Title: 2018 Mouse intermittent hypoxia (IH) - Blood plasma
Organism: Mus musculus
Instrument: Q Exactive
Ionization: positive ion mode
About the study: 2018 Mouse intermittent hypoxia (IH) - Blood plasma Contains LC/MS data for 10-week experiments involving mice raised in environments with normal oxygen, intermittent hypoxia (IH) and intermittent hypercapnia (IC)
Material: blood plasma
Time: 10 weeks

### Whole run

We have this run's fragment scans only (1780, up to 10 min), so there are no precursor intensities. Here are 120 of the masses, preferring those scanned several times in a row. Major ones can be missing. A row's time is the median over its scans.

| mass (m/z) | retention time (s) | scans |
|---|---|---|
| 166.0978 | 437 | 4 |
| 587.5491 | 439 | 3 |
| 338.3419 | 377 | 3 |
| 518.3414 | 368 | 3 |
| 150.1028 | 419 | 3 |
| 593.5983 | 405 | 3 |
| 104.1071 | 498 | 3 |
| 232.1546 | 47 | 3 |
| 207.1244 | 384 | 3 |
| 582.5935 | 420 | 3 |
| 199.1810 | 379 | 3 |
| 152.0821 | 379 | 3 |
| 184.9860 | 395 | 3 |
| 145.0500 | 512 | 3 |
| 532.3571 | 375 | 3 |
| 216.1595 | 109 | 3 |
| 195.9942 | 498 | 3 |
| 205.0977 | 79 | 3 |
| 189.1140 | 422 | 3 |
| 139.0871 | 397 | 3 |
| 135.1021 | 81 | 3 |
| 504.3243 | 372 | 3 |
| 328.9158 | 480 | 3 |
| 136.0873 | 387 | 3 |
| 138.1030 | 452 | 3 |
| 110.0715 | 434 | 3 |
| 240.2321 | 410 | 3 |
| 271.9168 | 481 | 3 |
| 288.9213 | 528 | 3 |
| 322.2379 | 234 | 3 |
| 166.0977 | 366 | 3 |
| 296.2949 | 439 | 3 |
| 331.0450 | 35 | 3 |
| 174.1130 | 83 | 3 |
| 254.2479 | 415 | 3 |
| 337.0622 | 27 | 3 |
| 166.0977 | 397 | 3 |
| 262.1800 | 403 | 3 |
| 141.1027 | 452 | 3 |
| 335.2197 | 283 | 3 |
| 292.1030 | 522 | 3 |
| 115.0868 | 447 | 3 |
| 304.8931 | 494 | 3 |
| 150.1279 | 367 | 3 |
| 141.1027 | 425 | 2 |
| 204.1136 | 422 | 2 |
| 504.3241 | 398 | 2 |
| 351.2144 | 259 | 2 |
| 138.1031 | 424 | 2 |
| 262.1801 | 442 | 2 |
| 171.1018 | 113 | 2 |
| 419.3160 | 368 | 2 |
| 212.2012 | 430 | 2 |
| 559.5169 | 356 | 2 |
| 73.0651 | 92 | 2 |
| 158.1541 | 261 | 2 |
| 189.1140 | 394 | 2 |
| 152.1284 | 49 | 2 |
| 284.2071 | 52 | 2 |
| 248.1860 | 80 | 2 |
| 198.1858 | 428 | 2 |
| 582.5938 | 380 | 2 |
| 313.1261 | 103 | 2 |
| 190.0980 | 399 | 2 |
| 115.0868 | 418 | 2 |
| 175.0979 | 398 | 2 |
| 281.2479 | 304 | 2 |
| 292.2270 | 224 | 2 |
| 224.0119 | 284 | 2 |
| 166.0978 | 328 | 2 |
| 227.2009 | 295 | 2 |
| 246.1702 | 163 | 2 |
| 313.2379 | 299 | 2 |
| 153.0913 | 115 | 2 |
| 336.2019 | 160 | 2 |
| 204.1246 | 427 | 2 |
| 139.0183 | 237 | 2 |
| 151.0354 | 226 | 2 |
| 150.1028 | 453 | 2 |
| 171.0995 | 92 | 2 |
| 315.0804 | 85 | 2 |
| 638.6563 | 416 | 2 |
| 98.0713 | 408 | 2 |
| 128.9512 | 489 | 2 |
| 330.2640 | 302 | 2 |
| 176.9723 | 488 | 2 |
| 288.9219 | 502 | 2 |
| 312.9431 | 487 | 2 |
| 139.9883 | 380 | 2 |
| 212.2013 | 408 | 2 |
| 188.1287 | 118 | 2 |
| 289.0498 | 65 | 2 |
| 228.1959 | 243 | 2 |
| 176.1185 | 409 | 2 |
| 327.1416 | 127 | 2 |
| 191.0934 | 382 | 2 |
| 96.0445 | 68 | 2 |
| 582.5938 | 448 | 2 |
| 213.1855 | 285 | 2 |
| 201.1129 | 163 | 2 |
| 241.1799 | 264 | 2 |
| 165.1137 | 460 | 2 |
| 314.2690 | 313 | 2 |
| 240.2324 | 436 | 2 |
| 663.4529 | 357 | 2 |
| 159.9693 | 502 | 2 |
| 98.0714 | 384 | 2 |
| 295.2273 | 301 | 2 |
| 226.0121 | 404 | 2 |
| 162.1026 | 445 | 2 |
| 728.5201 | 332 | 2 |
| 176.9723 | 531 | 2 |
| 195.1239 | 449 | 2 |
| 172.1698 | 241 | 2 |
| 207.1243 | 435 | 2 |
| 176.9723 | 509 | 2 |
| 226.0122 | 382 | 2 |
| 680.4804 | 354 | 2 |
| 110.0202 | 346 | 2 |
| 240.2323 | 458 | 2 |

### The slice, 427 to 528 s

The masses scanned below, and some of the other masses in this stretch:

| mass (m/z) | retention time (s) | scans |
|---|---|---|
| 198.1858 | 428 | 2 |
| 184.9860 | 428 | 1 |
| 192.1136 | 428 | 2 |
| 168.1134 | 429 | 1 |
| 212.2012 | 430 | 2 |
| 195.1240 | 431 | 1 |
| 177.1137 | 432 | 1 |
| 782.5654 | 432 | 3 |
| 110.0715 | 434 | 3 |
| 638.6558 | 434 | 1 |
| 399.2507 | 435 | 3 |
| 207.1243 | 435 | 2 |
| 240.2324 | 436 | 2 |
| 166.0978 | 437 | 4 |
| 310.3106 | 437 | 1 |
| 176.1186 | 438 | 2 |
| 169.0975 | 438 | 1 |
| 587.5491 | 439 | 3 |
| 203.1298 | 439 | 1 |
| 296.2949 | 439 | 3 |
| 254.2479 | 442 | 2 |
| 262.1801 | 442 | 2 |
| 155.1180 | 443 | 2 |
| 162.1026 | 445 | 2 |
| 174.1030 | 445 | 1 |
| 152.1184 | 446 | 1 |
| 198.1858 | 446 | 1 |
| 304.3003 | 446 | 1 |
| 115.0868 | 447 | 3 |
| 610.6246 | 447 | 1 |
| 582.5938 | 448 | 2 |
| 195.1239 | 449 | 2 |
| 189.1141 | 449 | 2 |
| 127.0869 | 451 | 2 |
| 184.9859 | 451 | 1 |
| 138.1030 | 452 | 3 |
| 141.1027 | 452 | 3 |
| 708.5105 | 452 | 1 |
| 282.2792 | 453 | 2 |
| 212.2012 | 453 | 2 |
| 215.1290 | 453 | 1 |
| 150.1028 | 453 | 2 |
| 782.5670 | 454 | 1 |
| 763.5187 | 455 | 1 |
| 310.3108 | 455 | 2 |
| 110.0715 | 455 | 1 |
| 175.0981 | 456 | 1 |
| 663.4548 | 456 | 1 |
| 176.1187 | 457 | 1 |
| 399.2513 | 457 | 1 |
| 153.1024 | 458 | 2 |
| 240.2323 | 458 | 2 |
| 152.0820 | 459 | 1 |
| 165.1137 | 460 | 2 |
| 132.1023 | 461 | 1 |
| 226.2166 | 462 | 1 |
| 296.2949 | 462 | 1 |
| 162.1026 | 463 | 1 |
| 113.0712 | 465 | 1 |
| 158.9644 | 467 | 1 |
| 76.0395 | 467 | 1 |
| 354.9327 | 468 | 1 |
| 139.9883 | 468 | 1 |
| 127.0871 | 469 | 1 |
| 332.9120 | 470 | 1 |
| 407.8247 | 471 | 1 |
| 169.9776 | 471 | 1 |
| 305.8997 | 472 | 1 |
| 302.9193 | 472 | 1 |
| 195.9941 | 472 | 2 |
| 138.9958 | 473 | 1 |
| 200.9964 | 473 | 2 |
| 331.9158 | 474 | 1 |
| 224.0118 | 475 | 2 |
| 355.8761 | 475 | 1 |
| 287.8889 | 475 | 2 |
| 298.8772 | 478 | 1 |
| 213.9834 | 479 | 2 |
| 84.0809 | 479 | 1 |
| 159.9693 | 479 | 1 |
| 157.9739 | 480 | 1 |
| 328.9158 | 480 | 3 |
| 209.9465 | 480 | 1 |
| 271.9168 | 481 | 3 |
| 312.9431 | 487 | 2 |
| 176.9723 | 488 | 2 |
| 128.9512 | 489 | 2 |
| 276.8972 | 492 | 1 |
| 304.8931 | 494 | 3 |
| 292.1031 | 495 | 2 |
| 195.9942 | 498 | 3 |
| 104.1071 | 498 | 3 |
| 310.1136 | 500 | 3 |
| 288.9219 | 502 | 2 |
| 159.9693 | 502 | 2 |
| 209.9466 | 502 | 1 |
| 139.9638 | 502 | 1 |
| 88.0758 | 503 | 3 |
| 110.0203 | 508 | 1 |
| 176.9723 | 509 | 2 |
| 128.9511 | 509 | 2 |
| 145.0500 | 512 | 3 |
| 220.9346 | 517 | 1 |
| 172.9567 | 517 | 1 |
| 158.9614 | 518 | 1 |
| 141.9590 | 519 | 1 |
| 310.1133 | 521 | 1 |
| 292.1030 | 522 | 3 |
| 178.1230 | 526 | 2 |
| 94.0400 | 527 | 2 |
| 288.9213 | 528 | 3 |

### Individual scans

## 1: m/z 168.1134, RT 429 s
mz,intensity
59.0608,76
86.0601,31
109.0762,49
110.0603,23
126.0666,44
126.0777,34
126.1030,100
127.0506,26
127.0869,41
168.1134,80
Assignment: Peaks explained: 126.1030 C6H12N3+, 109.0762 C6H9N2+, 59.0608 C2H7N2+. Ion formula C8H14N3O+; adduct and structure open.

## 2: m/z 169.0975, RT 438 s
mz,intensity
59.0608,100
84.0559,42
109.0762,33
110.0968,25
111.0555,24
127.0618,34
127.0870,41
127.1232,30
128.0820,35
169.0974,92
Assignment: Ion formula C8H13N2O2+; adduct and structure open.

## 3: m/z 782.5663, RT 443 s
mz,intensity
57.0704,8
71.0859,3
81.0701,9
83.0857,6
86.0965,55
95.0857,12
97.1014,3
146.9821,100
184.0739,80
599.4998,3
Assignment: Likely formula C42H82NO8P ([M+Na]+, ion C42H82NNaO8P+). Likely class: Glycerophospholipids.

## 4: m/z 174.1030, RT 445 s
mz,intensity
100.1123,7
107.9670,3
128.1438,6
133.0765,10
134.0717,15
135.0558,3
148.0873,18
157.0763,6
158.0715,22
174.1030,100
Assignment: Ion formula probably C10H12N3+.

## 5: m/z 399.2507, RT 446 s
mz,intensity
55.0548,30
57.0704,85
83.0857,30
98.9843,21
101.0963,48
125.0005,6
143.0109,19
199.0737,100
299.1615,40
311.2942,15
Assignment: Assigned product ions: 199.0737 C6H16O5P+, 101.0963 C6H13O+, 57.0704 C4H9+. C18H39O7P, seen as [M+H]+; assigned to Tri(butoxyethyl)phosphate, CCCCOCCOP(=O)(OCCOCCCC)OCCOCCCC. Likely class: Organic phosphoric acids and derivatives.
Ranked candidates for C18H39O7P [M+H]+:
- 0.97 Tri(butoxyethyl)phosphate, CCCCOCCOP(=O)(OCCOCCCC)OCCOCCCC
- 0.03 other

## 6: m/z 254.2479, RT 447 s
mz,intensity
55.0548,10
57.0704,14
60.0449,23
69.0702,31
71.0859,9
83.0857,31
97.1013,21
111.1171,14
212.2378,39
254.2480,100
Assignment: Assigned ions: 212.2378 C14H30N+, 69.0702 C5H9+. Likely formula C16H31NO ([M+H]+, ion C16H32NO+).

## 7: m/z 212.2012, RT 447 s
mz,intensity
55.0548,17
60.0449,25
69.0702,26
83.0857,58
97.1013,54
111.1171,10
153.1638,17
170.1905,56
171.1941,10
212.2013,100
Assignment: Fragment formulas: 170.1905 C11H24N+, 97.1013 C7H13+, 83.0857 C6H11+, 69.0702 C5H9+. Ion formula C13H26NO+; adduct and structure open.

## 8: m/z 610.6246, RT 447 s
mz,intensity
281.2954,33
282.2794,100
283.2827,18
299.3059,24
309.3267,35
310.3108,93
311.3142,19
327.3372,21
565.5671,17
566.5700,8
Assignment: Ion formula C38H80N3O2+; adduct and structure open. Another ion of the same compound would help confirm this.

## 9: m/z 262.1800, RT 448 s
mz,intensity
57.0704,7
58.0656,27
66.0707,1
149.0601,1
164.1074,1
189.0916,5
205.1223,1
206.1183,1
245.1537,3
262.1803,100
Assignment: Peaks explained: 245.1537 C16H21O2+, 189.0916 C12H13O2+, 58.0656 C3H8N+, 57.0704 C4H9+. Ion formula C16H24NO2+; adduct and structure open.

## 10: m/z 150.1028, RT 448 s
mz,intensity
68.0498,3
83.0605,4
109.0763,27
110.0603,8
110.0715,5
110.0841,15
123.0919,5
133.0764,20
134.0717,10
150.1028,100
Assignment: Ion formula C8H12N3+; adduct and structure open.

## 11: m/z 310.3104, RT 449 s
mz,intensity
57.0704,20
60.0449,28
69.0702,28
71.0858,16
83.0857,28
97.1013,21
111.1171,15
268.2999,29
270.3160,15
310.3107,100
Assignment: Ion formula C20H40NO+; adduct and structure open. May be an in-source fragment.

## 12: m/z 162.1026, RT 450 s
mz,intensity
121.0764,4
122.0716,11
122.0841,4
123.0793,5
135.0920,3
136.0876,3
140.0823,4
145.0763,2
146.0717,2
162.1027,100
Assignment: Assigned ions: 136.0876 C7H10N3+, 122.0716 C6H8N3+, 121.0764 C7H9N2+. Ion formula C9H12N3+; adduct and structure open.

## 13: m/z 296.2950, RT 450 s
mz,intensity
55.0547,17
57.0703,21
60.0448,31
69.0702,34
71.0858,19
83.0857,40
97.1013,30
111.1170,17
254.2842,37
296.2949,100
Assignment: Ion formula C19H38NO+; adduct and structure open.

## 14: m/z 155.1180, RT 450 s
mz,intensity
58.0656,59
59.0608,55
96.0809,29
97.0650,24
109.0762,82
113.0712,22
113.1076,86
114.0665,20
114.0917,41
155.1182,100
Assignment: Ion formula C8H15N2O+; adduct and structure open.

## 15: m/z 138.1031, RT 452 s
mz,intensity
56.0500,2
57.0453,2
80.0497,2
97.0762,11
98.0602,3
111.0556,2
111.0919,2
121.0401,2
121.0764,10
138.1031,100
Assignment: Assigned ions: 121.0764 C7H9N2+, 111.0919 C6H11N2+, 97.0762 C5H9N2+, 80.0497 C5H6N+, 57.0453 C2H5N2+, 56.0500 C3H6N+. Ion formula C7H12N3+; adduct and structure open.

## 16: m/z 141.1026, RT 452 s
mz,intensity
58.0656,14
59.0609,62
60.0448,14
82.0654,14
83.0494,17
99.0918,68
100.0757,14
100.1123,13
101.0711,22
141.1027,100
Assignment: Ion formula C7H13N2O+; adduct and structure open.

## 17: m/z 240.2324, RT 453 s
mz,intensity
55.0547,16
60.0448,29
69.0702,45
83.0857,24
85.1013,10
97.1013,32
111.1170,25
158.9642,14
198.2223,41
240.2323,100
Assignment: Fragments: 198.2223 C13H28N+, 97.1013 C7H13+, 69.0702 C5H9+. Ion formula C15H30NO+; adduct and structure open.

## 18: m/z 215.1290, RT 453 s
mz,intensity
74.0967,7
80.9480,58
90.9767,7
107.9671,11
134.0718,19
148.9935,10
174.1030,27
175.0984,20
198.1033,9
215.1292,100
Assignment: Ion formula probably C12H15N4+. Another ion of the same compound would help confirm this.

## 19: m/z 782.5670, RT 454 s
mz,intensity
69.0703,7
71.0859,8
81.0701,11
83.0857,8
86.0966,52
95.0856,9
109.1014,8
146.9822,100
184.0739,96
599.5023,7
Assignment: Ion formula C42H82NNaO8P+; adduct and structure open. Likely class: Glycerophospholipids.

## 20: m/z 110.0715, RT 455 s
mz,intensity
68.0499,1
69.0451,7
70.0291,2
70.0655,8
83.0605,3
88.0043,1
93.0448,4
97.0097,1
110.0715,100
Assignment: Peaks explained: 93.0448 C5H5N2+, 70.0655 C4H8N+, 69.0451 C3H5N2+. Ion formula C5H8N3+; adduct and structure open.

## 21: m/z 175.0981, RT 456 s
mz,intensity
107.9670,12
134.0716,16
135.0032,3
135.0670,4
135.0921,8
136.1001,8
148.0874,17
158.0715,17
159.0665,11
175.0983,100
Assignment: Ion formula probably C9H11N4+.

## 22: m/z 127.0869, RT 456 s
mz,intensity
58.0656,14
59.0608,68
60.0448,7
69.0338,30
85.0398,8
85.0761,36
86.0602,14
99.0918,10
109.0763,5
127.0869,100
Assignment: Likely formula C6H10N2O ([M+H]+, ion C6H11N2O+).
Ranked candidates for C6H10N2O [M+H]+:
- 0.45 2,4-dimethyl-4,5-dihydro-1H-pyrimidin-6-one, CC1=NC(C)CC(=O)N1
- 0.06 2-methyl-1,4,5,6-tetrahydro-1,3-diazepin-7-one, CC1=NCCCC(=O)N1
- 0.49 other

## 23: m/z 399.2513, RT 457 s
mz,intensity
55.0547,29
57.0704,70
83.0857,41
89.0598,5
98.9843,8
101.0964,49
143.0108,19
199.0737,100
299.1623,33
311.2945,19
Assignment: C18H39O7P, seen as [M+H]+; assigned to Tri(butoxyethyl)phosphate, CCCCOCCOP(=O)(OCCOCCCC)OCCOCCCC. Likely class: Organic phosphoric acids and derivatives.
Ranked candidates for C18H39O7P [M+H]+:
- 0.96 Tri(butoxyethyl)phosphate, CCCCOCCOP(=O)(OCCOCCCC)OCCOCCCC
- 0.04 other

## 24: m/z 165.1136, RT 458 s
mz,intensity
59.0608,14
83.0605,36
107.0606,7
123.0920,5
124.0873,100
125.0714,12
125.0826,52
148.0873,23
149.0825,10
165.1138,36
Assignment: Fragment formulas: 149.0825 C7H9N4+, 148.0873 C8H10N3+, 125.0826 C5H9N4+, 124.0873 C6H10N3+, 83.0605 C4H7N2+, 59.0608 C2H7N2+. Ion formula C8H13N4+; adduct and structure open.

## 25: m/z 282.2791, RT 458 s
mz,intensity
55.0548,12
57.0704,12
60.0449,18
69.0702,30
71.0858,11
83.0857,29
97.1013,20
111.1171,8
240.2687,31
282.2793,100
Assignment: Ion formula C18H36NO+; adduct and structure open. May be an in-source fragment.

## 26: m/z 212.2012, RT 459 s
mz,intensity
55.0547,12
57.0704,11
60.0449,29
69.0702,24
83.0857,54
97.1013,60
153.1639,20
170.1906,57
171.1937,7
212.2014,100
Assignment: Ion formula C13H26NO+; adduct and structure open.

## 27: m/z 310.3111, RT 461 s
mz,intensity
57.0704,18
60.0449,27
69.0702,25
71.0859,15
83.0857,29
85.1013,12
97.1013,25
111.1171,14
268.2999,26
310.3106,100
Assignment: Assigned ions: 268.2999 C18H38N+, 83.0857 C6H11+, 60.0449 C2H6NO+. Ion formula C20H40NO+; adduct and structure open. May be an in-source fragment.

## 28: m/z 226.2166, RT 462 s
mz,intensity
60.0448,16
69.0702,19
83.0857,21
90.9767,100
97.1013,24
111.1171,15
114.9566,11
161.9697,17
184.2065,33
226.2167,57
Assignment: Ion formula probably C14H28NO+.

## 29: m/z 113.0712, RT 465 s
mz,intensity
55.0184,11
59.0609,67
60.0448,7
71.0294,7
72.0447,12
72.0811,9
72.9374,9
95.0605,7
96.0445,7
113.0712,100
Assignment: Assigned ions: 96.0445 C5H6NO+, 72.0447 C3H6NO+, 59.0609 C2H7N2+, 55.0184 C3H3O+. Likely formula C5H8N2O ([M+H]+, ion C5H9N2O+).
Ranked candidates for C5H8N2O [M+H]+:
- 0.18 2-methyl-4,5-dihydro-1H-pyrimidin-6-one, CC1=NCCC(=O)N1
- 0.04 N-(1-aminoethylidene)prop-2-enamide, C=CC(=O)N=C(C)N
- 0.04 6-Methyl-2,3,4,5-tetrahydropyridazin-3-one, CC1=NNC(=O)CC1
- 0.74 other

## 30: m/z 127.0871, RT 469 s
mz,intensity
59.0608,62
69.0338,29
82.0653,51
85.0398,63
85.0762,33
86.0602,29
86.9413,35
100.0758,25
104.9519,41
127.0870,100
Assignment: Ion formula C6H11N2O+; adduct and structure open.

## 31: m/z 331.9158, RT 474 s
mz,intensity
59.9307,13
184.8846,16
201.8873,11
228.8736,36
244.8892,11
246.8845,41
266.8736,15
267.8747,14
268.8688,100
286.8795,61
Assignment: Likely inorganic or metal-containing ion.

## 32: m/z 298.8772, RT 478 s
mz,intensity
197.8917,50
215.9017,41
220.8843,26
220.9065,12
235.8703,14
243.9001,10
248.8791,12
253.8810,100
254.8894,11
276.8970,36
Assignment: Likely inorganic or metal-containing ion.

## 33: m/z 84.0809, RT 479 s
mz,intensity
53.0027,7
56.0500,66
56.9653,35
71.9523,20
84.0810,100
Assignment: Ion formula C5H10N+; adduct and structure open.
Ranked candidates for C5H11NO [M+H-H2O]+:
- 0.09 N-Butylformamide, CCCCNC=O
- 0.05 Pentanamide, CCCCC(N)=O
- 0.03 N-Isobutylformamide, CC(C)CNC=O
- 0.03 Diethylformamide, CCN(C=O)CC
- 0.80 other

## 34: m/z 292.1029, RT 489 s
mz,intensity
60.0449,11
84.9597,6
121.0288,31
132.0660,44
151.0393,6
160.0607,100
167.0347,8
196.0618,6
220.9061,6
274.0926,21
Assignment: Ion formula C11H18NO8+; adduct and structure open.

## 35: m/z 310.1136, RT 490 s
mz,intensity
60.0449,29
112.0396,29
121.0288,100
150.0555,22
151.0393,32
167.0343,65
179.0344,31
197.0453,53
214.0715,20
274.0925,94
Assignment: [M+H]+, C11H19NO9, CC(O)=NC1C(O)CC(O)(C(=O)O)OC1C(O)C(O)CO, N-acetylneuraminate [level 2] Alternative with the same formula: Aceneuramic acid (CC(=O)NC(C(O)CC(=O)C(=O)O)C(O)C(O)C(O)CO). Belongs to Organooxygen compounds.

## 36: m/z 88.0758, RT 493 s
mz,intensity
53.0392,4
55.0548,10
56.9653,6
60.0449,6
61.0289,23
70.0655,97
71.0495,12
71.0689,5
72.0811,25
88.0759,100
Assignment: Likely formula C4H9NO ([M+H]+, ion C4H10NO+).
Ranked candidates for C4H9NO [M+H]+:
- 0.25 Isobutyramide, CC(C)C(N)=O
- 0.05 3-aminobutan-2-one, CC(=O)C(C)N
- 0.70 other

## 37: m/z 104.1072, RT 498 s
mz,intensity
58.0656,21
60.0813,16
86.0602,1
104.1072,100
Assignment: Peaks explained: 60.0813 C3H10N+, 58.0656 C3H8N+. C5H14NO, seen as [M]+; assigned to Choline, C[N+](C)(C)CCO. Likely class: Organonitrogen compounds.
Ranked candidates for C5H14NO [M]+:
- 0.92 Choline, C[N+](C)(C)CCO
- 0.08 other

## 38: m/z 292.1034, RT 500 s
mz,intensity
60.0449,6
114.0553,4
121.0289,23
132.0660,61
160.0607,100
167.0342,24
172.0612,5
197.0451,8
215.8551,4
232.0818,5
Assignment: Fragments: 167.0342 C8H7O4+, 160.0607 C6H10NO4+, 132.0660 C5H10NO3+, 121.0289 C7H5O2+. Ion formula C11H18NO8+; adduct and structure open. Likely class: Carboxylic acids and derivatives.

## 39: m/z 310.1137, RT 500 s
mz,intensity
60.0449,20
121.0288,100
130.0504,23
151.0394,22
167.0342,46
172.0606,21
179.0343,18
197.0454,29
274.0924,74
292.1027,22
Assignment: Level 2: N-acetylneuraminate | C11H19NO9 | [M+H]+ | C(O)(C(O)CO)C1OC(O)(C(=O)O)CC(O)C1N=C(C)O The isomer Aceneuramic acid (CC(=O)NC(C(O)CC(=O)C(=O)O)C(O)C(O)C(O)CO) fits about as well. (Organic oxygen compounds / Organooxygen compounds)

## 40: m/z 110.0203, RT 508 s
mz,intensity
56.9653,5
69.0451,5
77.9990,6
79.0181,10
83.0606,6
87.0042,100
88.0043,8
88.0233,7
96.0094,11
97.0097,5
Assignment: Unknown.

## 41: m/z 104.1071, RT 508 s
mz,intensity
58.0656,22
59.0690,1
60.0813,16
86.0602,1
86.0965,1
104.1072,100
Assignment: Assigned product ions: 60.0813 C3H10N+, 58.0656 C3H8N+. C5H14NO, seen as [M]+; assigned to Choline, C[N+](C)(C)CCO. Likely class: Organonitrogen compounds.
Ranked candidates for C5H14NO [M]+:
- 0.92 Choline, C[N+](C)(C)CCO
- 0.08 other

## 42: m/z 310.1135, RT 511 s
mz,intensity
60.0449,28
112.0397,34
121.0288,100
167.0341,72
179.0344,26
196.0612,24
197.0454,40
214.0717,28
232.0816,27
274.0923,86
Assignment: Putatively N-acetylneuraminate (C11H19NO9, [M+H]+): CC(O)=NC1C(O)CC(O)(C(=O)O)OC1C(O)C(O)CO Alternative with the same formula: Aceneuramic acid (CC(=O)NC(C(O)CC(=O)C(=O)O)C(O)C(O)C(O)CO). Class: Organic oxygen compounds > Organooxygen compounds.

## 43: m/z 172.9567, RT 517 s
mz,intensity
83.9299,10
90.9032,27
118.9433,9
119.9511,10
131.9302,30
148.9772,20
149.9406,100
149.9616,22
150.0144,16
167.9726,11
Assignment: Likely inorganic or metal-containing ion.

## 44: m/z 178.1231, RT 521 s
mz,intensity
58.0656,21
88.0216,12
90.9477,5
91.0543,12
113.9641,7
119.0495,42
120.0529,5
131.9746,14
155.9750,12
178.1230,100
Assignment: Assigned ions: 119.0495 C8H7O+, 58.0656 C3H8N+. Ion formula C11H16NO+; adduct and structure open.

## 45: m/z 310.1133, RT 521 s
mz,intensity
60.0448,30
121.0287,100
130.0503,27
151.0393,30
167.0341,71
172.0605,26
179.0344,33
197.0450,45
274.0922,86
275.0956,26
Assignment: Level 2: N-acetylneuraminate | C11H19NO9 | [M+H]+ | CC(O)=NC1C(O)CC(O)(C(=O)O)OC1C(O)C(O)CO Alternative with the same formula: Aceneuramic acid (CC(=O)NC(C(O)CC(=O)C(=O)O)C(O)C(O)C(O)CO). Class: Organooxygen compounds.

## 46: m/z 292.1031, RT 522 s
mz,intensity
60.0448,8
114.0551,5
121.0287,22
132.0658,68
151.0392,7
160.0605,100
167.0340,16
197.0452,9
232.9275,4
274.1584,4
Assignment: Ion formula C11H18NO8+; adduct and structure open. Likely class: Carboxylic acids and derivatives.

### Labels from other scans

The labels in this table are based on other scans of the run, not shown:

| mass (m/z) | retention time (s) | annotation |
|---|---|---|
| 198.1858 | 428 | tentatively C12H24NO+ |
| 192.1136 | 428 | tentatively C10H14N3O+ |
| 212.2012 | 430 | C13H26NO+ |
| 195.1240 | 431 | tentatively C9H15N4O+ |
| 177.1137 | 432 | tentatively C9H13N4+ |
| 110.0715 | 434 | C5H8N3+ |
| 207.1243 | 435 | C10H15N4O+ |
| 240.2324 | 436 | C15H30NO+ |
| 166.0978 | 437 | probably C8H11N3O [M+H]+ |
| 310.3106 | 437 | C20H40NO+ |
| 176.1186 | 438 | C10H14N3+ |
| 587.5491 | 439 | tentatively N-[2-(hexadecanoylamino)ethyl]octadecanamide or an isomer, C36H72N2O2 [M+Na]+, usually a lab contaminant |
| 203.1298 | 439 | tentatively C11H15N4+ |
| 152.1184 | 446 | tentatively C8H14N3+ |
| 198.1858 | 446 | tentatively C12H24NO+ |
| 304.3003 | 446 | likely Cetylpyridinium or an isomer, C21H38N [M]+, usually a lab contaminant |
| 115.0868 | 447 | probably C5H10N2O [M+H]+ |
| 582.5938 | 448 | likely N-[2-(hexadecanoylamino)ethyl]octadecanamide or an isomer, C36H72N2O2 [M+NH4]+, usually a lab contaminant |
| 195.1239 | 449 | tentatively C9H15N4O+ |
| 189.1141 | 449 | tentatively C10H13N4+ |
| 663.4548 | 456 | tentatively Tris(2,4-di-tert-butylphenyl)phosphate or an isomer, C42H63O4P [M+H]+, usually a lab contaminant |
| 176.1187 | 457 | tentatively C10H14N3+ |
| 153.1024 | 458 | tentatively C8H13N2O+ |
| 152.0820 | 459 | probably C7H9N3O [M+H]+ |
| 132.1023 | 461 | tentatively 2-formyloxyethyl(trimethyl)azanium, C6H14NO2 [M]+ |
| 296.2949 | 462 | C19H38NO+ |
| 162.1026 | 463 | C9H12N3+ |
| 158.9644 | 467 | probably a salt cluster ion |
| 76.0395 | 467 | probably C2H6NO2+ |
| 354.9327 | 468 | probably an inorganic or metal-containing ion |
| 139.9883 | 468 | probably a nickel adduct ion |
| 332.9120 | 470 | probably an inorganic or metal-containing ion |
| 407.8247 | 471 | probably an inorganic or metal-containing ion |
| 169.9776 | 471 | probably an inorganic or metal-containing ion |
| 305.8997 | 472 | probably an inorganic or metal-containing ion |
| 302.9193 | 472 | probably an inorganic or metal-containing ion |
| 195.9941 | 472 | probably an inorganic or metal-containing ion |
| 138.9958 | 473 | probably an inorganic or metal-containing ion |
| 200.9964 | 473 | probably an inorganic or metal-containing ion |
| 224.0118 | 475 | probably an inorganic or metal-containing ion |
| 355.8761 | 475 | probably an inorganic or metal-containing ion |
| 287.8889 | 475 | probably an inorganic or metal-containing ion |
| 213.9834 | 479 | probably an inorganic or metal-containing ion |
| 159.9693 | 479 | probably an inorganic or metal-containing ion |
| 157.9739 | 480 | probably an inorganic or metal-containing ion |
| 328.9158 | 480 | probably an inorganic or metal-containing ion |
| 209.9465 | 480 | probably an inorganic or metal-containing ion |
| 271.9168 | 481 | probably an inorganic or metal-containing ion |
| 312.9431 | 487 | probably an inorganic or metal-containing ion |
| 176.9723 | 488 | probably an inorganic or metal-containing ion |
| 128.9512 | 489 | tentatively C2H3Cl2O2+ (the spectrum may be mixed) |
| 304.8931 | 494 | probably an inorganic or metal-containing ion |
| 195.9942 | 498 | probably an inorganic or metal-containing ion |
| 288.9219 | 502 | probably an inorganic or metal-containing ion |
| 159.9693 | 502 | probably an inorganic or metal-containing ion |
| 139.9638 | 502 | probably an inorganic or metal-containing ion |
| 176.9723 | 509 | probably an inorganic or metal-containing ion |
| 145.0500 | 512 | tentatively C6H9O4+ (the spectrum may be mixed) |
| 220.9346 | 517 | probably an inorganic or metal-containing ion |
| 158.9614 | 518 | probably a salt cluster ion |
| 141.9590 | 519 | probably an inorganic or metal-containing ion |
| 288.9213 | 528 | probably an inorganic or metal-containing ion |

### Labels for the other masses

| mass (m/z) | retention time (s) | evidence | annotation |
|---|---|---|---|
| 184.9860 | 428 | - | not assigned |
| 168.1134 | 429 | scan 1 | C8H14N3O+ |
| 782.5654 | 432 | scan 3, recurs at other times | probably C42H82NO8P [M+Na]+ (perhaps background, or a peak's tail) |
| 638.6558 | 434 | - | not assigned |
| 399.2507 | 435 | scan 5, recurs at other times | Tri(butoxyethyl)phosphate, C18H39O7P [M+H]+, usually a lab contaminant (perhaps background, or a peak's tail) |
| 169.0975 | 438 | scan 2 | C8H13N2O2+ |
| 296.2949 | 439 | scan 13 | C19H38NO+ |
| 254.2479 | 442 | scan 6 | probably C16H31NO [M+H]+ |
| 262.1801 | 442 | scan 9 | C16H24NO2+ |
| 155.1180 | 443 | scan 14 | C8H15N2O+ |
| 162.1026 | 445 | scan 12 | C9H12N3+ |
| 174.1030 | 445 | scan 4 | tentatively C10H12N3+ |
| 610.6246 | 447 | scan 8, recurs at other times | probably C38H80N3O2+ (perhaps background, or a peak's tail) |
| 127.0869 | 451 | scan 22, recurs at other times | probably C6H10N2O [M+H]+ (perhaps background, or a peak's tail) |
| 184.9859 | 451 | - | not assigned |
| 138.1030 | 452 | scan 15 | C7H12N3+ |
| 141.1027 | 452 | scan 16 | C7H13N2O+ |
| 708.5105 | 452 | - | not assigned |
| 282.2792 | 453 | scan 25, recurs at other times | C18H36NO+ (perhaps background, or a peak's tail) |
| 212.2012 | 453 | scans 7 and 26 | C13H26NO+ |
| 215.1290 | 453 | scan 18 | tentatively C12H15N4+ |
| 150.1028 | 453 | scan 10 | C8H12N3+ |
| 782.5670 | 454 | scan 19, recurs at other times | C42H82NNaO8P+ (perhaps background, or a peak's tail) |
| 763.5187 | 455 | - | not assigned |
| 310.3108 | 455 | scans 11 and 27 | C20H40NO+ |
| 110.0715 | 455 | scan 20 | C5H8N3+ |
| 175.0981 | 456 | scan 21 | tentatively C9H11N4+ |
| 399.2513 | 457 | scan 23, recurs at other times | Tri(butoxyethyl)phosphate, C18H39O7P [M+H]+, usually a lab contaminant (perhaps background, or a peak's tail) |
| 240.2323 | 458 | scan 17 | C15H30NO+ |
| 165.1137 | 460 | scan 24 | C8H13N4+ |
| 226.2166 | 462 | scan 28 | tentatively C14H28NO+ |
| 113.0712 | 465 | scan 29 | probably C5H8N2O [M+H]+ |
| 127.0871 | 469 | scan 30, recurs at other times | C6H11N2O+ (perhaps background, or a peak's tail) |
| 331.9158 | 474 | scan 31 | probably an inorganic or metal-containing ion |
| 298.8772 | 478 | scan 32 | probably an inorganic or metal-containing ion |
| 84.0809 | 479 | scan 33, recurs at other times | C5H10N+ (perhaps background, or a peak's tail) |
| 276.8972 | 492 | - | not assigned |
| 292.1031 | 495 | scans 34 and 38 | C11H18NO8+ |
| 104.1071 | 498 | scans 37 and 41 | Choline, C5H14NO [M]+ |
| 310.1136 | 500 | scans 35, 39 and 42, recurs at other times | putatively N-acetylneuraminate or an isomer, C11H19NO9 [M+H]+ (perhaps background, or a peak's tail) |
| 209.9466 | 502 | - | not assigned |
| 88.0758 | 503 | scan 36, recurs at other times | probably C4H9NO [M+H]+ (perhaps background, or a peak's tail) |
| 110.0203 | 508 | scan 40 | not assigned |
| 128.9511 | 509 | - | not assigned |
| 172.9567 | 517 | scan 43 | probably an inorganic or metal-containing ion |
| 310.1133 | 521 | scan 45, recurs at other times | putatively N-acetylneuraminate or an isomer, C11H19NO9 [M+H]+ (perhaps background, or a peak's tail) |
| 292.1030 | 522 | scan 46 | C11H18NO8+ |
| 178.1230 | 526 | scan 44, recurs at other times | C11H16NO+ (perhaps background, or a peak's tail) |
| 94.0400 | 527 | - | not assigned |